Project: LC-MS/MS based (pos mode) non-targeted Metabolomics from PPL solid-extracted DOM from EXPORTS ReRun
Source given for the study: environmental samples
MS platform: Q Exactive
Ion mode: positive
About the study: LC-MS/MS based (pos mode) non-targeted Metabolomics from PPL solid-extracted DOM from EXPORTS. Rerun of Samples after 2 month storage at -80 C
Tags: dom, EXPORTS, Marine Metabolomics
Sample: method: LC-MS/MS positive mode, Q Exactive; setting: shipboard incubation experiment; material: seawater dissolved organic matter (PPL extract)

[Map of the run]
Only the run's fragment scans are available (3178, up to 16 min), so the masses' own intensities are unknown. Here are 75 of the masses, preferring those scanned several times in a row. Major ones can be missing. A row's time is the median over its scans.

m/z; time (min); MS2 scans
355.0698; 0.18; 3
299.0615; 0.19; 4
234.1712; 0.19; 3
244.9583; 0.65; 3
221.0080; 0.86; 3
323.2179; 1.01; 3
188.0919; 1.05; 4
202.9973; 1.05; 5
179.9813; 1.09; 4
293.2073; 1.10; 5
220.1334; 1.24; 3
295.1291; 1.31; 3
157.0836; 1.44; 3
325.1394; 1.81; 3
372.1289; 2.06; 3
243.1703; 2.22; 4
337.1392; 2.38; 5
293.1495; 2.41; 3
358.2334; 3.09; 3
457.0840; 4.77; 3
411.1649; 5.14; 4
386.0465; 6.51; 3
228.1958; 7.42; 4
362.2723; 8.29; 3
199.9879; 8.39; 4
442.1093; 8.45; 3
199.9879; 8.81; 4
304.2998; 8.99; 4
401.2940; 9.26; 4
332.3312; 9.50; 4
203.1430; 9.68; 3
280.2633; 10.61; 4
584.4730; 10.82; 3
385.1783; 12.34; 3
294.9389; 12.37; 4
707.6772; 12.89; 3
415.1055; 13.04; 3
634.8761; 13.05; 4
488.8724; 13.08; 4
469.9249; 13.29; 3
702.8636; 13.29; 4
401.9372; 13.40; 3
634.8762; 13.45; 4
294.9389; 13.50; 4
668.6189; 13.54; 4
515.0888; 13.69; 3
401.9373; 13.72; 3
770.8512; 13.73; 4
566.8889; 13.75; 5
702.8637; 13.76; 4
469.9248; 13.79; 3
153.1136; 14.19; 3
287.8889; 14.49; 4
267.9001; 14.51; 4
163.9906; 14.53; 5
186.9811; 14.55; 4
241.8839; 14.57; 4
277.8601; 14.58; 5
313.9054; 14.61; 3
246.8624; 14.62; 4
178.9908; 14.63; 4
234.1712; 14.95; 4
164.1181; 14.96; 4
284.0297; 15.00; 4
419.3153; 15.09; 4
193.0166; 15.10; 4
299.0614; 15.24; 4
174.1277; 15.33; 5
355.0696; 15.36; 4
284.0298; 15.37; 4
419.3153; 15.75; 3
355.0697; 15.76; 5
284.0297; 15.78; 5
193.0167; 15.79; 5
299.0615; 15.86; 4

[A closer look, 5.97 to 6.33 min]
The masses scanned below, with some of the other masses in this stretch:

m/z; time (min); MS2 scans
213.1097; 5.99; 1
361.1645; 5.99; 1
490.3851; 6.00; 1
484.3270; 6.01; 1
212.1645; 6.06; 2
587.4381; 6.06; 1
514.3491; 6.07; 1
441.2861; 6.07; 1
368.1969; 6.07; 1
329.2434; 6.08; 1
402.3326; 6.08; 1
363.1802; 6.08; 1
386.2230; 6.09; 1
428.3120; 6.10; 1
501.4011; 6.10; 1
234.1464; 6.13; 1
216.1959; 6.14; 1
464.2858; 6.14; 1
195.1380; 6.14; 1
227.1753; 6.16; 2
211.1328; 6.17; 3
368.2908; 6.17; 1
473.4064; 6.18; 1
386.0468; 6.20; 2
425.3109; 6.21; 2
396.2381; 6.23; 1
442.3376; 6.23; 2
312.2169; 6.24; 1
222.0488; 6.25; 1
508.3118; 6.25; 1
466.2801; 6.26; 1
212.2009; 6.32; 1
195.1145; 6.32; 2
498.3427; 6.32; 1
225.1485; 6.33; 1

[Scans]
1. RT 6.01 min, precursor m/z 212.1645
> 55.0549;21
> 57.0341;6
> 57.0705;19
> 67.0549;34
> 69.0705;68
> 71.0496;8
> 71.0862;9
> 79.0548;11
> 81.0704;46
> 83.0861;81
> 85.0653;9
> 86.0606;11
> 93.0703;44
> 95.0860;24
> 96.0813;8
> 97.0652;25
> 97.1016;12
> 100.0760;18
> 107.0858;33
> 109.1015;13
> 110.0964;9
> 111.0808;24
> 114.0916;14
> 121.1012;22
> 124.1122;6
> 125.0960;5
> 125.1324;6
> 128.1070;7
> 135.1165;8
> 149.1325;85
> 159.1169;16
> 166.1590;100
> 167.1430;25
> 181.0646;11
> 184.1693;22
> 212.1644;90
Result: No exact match. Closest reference: Dodecanedioic acid, O=C(O)CCCCCCCCCCC(=O)O ([M+H-H2O]+ 213.1485), shifted by -0.9840 (+HN -O). That gives C12H22NO2+. Reads as O replaced by NH (such as acid to amide). The scaffold is a hypothesis.
Peak assignments:
- 55.0549 C4H7+
- 57.0341 C3H5O+
- 57.0705 C4H9+
- 67.0549 C5H7+
- 69.0705 C5H9+
- 71.0496 C4H7O+
- 71.0862 C5H11+
- 79.0548 C6H7+
- 81.0704 C6H9+
- 83.0861 C6H11+
- 85.0653 C5H9O+
- 93.0703 C7H9+
- 95.0860 C7H11+
- 96.0813 C6H10N+
- 97.0652 C6H9O+
- 97.1016 C7H13+
- 107.0858 C8H11+
- 109.1015 C8H13+
- 110.0964 C7H12N+
- 111.0808 C7H11O+
- 114.0916 C6H12NO+
- 121.1012 C9H13+
- 124.1122 C8H14N+
- 125.0960 C8H13O+
- 125.1324 C9H17+
- 135.1165 C10H15+
- 149.1325 C11H17+
- 159.1169 C12H15+
- 166.1590 C11H20N+
- 167.1430 C11H19O+
- 212.1644 precursor

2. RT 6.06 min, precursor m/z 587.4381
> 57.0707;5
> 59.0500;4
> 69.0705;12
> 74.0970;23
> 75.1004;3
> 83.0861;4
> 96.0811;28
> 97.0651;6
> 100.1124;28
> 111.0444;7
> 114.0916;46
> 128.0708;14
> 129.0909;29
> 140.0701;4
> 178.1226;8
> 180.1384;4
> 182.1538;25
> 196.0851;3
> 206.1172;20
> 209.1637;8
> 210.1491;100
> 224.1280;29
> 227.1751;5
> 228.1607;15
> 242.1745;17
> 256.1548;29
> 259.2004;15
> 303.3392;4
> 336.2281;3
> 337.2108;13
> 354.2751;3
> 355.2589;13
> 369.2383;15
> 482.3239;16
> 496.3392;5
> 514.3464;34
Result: Likely formula C30H55N3O7 ([M+NH4]+, ion C30H59N4O7+). (p = 0.80).
Peak assignments:
- 57.0707 C4H9+
- 69.0705 C5H9+
- 74.0970 C4H12N+
- 83.0861 C6H11+
- 96.0811 C6H10N+
- 97.0651 C6H9O+
- 100.1124 C6H14N+
- 111.0444 C6H7O2+
- 114.0916 C6H12NO+
- 128.0708 C6H10NO2+
- 129.0909 C7H13O2+
- 140.0701 C7H10NO2+
- 178.1226 C11H16NO+
- 182.1538 C11H20NO+
- 206.1172 C12H16NO2+
- 210.1491 C12H20NO2+
- 224.1280 C12H18NO3+
- 227.1751 C12H23N2O2+
- 228.1607 C12H22NO3+
- 256.1548 C13H22NO4+
- 482.3239 C27H46O7+•

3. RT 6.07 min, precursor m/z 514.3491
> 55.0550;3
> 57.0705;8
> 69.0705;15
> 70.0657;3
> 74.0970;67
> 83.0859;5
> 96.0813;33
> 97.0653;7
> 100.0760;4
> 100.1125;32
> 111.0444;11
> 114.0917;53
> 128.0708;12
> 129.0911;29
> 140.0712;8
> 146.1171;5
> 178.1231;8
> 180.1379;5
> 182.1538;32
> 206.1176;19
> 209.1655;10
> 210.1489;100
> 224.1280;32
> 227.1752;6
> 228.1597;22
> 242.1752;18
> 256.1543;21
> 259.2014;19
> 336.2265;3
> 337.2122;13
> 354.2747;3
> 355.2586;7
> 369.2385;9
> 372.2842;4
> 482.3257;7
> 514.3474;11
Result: [M+H]+ of C26H47N3O7; a weak lead is COC(=O)CCCCCNC(=O)CCCCCNC(=O)CCCCCNC(=O)CCCCC(=O)OC or something close to it. (p = 0.52). Class: Fatty Acyls.
Peak assignments:
- 57.0705 C4H9+
- 69.0705 C5H9+
- 74.0970 C4H12N+
- 83.0859 C6H11+
- 96.0813 C6H10N+
- 97.0653 C6H9O+
- 100.0760 C5H10NO+
- 100.1125 C6H14N+
- 111.0444 C6H7O2+
- 114.0917 C6H12NO+
- 128.0708 C6H10NO2+
- 129.0911 C7H13O2+
- 140.0712 C7H10NO2+
- 146.1171 C7H16NO2+
- 178.1231 C11H16NO+
- 180.1379 C11H18NO+
- 182.1538 C11H20NO+
- 206.1176 C12H16NO2+
- 209.1655 C12H21N2O+
- 210.1489 C12H20NO2+
- 224.1280 C12H18NO3+
- 227.1752 C12H23N2O2+
- 228.1597 C12H22NO3+
- 242.1752 C13H24NO3+
- 256.1543 C13H22NO4+
- 259.2014 C13H27N2O3+
- 337.2122 C18H29N2O4+
- 369.2385 C19H33N2O5+
- 514.3474 precursor
Ranked candidates for C26H47N3O7 [M+H]+:
- COC(=O)CCCCCNC(=O)CCCCCNC(=O)CCCCCNC(=O)CCCCC(=O)OC (0.35)
- not listed (0.65)

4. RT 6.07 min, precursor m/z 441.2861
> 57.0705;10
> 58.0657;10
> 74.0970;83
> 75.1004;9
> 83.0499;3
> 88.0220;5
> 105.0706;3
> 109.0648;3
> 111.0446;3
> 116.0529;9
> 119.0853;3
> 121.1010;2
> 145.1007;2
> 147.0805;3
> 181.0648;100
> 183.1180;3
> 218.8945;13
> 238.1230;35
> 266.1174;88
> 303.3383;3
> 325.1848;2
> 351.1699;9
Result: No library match. Ranked ion formulas (unconfirmed): C25H37N4O3+ 0.48. Fragments with one fitting formula: 74.0970 C4H12N+, 58.0657 C3H8N+, 57.0705 C4H9+.

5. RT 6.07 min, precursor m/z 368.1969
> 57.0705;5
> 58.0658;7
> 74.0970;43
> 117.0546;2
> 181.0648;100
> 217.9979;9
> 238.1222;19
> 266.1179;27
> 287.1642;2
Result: Tentative composition C21H26N3O3+. (p = 0.80).
Peak assignments:
- 57.0705 C4H9+
- 58.0658 C3H8N+
- 74.0970 C4H12N+
- 181.0648 C13H9O+
- 266.1179 C17H16NO2+

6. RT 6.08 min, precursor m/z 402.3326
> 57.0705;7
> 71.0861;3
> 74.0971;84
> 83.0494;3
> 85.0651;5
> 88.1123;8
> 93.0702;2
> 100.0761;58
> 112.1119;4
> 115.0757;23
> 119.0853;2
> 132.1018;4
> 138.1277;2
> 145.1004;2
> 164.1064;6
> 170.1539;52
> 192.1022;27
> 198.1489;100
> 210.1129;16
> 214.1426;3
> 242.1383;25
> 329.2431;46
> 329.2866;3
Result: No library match. Ranked ion formulas (unconfirmed): C21H44N3O4+ 0.09. Fragments with one fitting formula: 170.1539 C10H20NO+, 115.0757 C6H11O2+, 100.0761 C5H10NO+, 88.1123 C5H14N+, 74.0971 C4H12N+, 57.0705 C4H9+.

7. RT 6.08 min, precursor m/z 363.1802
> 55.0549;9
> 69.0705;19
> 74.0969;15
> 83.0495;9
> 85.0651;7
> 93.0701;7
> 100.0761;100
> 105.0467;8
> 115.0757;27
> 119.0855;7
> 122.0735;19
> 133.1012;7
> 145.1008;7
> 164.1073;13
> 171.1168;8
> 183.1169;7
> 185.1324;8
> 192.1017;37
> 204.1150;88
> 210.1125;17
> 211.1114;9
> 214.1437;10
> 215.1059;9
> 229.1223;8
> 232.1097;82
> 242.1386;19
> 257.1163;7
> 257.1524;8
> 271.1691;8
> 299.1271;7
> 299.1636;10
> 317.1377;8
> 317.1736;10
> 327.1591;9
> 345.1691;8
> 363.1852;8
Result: Likely formula C20H26O6 ([M+H]+, ion C20H27O6+). (p = 0.87).
Peak assignments:
- 55.0549 C4H7+
- 69.0705 C5H9+
- 83.0495 C5H7O+
- 85.0651 C5H9O+
- 93.0701 C7H9+
- 115.0757 C6H11O2+
- 119.0855 C9H11+
- 122.0735 C8H10O+•
- 133.1012 C10H13+
- 145.1008 C11H13+
- 171.1168 C13H15+
- 183.1169 C14H15+
- 185.1324 C14H17+
- 204.1150 C13H16O2+•
- 211.1114 C15H15O+
- 229.1223 C15H17O2+
- 232.1097 C14H16O3+•
- 271.1691 C18H23O2+
- 327.1591 C20H23O4+
- 363.1852 precursor

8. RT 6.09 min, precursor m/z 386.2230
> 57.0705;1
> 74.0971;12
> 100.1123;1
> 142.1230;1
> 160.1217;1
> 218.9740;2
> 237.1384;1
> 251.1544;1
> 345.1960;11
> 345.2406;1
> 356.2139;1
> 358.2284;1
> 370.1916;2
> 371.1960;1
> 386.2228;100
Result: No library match. Formula: undetermined. Mass differences fit CO to 358.2284. Fragments with one fitting formula: 142.1230 C8H16NO+, 74.0971 C4H12N+.

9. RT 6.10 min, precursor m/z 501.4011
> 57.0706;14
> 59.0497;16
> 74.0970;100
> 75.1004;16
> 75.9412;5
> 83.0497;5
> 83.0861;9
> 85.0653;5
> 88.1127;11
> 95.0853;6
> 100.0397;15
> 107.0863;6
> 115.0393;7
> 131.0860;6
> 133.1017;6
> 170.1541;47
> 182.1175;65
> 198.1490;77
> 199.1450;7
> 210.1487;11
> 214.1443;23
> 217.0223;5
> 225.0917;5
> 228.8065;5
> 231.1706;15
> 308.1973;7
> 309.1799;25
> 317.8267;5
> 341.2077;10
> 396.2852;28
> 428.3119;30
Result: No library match. Formula: undetermined. Fragments with one fitting formula: 170.1541 C10H20NO+, 133.1017 C10H13+, 131.0860 C10H11+, 115.0393 C5H7O3+, 100.0397 C4H6NO2+, 95.0853 C7H11+, 88.1127 C5H14N+, 85.0653 C5H9O+, 83.0861 C6H11+, 83.0497 C5H7O+, 74.0970 C4H12N+, 59.0497 C3H7O+.

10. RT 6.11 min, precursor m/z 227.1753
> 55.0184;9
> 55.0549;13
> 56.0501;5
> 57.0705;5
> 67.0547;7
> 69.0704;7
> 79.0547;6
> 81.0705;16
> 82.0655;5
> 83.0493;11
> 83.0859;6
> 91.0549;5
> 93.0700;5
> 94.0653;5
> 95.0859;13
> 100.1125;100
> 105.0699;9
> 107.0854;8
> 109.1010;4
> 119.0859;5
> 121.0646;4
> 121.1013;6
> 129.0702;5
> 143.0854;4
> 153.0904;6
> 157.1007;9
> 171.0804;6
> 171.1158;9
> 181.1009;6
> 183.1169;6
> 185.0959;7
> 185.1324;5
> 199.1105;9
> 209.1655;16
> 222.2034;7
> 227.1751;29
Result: Tentative composition C12H23N2O2+. (p = 0.69).
Peak assignments:
- 55.0184 C3H3O+
- 55.0549 C4H7+
- 56.0501 C3H6N+
- 57.0705 C4H9+
- 67.0547 C5H7+
- 69.0704 C5H9+
- 79.0547 C6H7+
- 81.0705 C6H9+
- 82.0655 C5H8N+
- 83.0493 C5H7O+
- 83.0859 C6H11+
- 91.0549 C7H7+
- 93.0700 C7H9+
- 94.0653 C6H8N+
- 95.0859 C7H11+
- 100.1125 C6H14N+
- 105.0699 C8H9+
- 107.0854 C8H11+
- 109.1010 C8H13+
- 119.0859 C9H11+
- 121.0646 C8H9O+
- 121.1013 C9H13+
- 153.0904 C9H13O2+
- 209.1655 C12H21N2O+
- 227.1751 precursor

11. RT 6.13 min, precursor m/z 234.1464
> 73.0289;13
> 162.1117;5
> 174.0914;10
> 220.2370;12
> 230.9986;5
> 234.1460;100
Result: The ion is C12H21NNaO2+. This ion alone may not settle the call.

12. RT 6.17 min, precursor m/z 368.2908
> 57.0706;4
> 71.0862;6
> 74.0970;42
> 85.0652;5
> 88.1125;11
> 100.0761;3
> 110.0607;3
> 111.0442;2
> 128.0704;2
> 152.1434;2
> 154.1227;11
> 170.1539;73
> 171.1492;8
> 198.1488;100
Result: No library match. Ranked ion formulas (unconfirmed): C20H38N3O3+ 0.84. The first would be C20H37N3O3 as [M+H]+. Under C20H38N3O3+: fragments: 198.1488 C11H20NO2+, 171.1492 C9H19N2O+, 170.1539 C10H20NO+, 154.1227 C9H16NO+, 88.1125 C5H14N+, 85.0652 C5H9O+, 74.0970 C4H12N+, 71.0862 C5H11+.

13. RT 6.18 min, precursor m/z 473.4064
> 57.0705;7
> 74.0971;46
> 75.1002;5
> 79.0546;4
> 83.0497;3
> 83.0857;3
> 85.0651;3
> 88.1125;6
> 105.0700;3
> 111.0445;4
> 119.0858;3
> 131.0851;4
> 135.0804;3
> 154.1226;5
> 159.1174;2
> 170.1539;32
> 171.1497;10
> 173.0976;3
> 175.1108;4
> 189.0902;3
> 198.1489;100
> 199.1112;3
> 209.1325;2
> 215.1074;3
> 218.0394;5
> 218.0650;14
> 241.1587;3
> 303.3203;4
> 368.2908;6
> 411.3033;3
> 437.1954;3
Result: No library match. Formula: undetermined. Fragments with one fitting formula: 171.1497 C9H19N2O+, 88.1125 C5H14N+, 74.0971 C4H12N+, 57.0705 C4H9+.

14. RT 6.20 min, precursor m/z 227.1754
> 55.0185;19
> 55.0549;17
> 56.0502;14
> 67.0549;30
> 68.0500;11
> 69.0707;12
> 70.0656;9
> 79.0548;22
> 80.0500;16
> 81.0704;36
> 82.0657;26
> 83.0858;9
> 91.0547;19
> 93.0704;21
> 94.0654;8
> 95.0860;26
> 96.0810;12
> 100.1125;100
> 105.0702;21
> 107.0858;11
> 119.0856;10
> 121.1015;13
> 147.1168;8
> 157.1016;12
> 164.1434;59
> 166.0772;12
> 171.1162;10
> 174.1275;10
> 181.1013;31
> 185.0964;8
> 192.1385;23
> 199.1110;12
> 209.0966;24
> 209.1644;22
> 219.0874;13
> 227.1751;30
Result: Tentative composition C12H23N2O2+. (p = 0.78).
Peak assignments:
- 55.0185 C3H3O+
- 55.0549 C4H7+
- 56.0502 C3H6N+
- 67.0549 C5H7+
- 68.0500 C4H6N+
- 69.0707 C5H9+
- 70.0656 C4H8N+
- 79.0548 C6H7+
- 80.0500 C5H6N+
- 81.0704 C6H9+
- 82.0657 C5H8N+
- 83.0858 C6H11+
- 91.0547 C7H7+
- 93.0704 C7H9+
- 94.0654 C6H8N+
- 95.0860 C7H11+
- 96.0810 C6H10N+
- 100.1125 C6H14N+
- 105.0702 C8H9+
- 107.0858 C8H11+
- 119.0856 C9H11+
- 121.1015 C9H13+
- 147.1168 C11H15+
- 164.1434 C11H18N+
- 174.1275 C12H16N+
- 192.1385 C12H18NO+
- 227.1751 precursor

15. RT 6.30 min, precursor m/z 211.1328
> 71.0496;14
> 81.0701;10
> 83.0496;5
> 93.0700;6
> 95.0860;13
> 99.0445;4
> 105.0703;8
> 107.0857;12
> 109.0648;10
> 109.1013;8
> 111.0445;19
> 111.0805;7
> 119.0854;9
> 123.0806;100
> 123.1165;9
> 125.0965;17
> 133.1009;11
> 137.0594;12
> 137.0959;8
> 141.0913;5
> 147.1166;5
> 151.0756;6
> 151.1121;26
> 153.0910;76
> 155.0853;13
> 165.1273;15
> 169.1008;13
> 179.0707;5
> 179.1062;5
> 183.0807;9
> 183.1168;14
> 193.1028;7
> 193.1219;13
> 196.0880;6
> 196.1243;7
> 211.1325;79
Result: The ion is C12H19O3+. (p = 1.00).
Peak assignments:
- 71.0496 C4H7O+
- 81.0701 C6H9+
- 83.0496 C5H7O+
- 93.0700 C7H9+
- 95.0860 C7H11+
- 99.0445 C5H7O2+
- 105.0703 C8H9+
- 107.0857 C8H11+
- 109.0648 C7H9O+
- 109.1013 C8H13+
- 111.0445 C6H7O2+
- 111.0805 C7H11O+
- 119.0854 C9H11+
- 123.0806 C8H11O+
- 123.1165 C9H15+
- 125.0965 C8H13O+
- 133.1009 C10H13+
- 137.0594 C8H9O2+
- 137.0959 C9H13O+
- 141.0913 C8H13O2+
- 147.1166 C11H15+
- 151.0756 C9H11O2+
- 151.1121 C10H15O+
- 153.0910 C9H13O2+
- 165.1273 C11H17O+
- 179.1062 C11H15O2+
- 193.1219 C12H17O2+
- 211.1325 precursor

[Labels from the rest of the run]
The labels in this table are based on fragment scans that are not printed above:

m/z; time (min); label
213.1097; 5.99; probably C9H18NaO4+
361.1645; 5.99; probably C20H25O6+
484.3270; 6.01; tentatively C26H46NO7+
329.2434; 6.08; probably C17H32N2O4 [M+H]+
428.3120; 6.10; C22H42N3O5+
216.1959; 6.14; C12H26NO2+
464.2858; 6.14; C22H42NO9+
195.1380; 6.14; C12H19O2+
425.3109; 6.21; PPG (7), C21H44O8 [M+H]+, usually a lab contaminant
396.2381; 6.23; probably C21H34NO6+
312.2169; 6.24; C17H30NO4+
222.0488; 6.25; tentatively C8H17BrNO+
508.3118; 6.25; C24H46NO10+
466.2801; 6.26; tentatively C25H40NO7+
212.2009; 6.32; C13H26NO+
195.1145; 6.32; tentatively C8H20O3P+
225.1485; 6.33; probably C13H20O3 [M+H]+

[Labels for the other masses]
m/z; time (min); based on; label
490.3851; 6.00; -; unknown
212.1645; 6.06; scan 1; C12H22NO2+
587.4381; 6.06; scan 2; probably C30H55N3O7 [M+NH4]+
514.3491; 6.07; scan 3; tentatively COC(=O)CCCCCNC(=O)CCCCCNC(=O)CCCCCNC(=O)CCCCC(=O)OC or an isomer, C26H47N3O7 [M+H]+, usually a lab contaminant
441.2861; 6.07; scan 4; unknown
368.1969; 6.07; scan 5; tentatively C21H26N3O3+
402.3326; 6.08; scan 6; unknown
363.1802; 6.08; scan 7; probably C20H26O6 [M+H]+
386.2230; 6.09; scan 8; unknown
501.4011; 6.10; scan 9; unknown
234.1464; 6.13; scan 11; probably C12H21NNaO2+
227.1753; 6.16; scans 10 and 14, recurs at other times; tentatively C12H23N2O2+ (perhaps background, or a peak's tail)
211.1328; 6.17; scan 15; C12H19O3+
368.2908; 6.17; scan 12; unknown
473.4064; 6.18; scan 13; unknown
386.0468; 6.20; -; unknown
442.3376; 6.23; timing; probably [M+NH4]+ of the molecule that gives 425.3109 (PPG (7)), usually a lab contaminant
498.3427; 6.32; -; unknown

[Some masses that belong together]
- At 6.21 min, 2 masses probably come from one molecule, PPG (7) (C21H44O8), usually a lab contaminant: 425.3109 [M+H]+ and 442.3376 [M+NH4]+.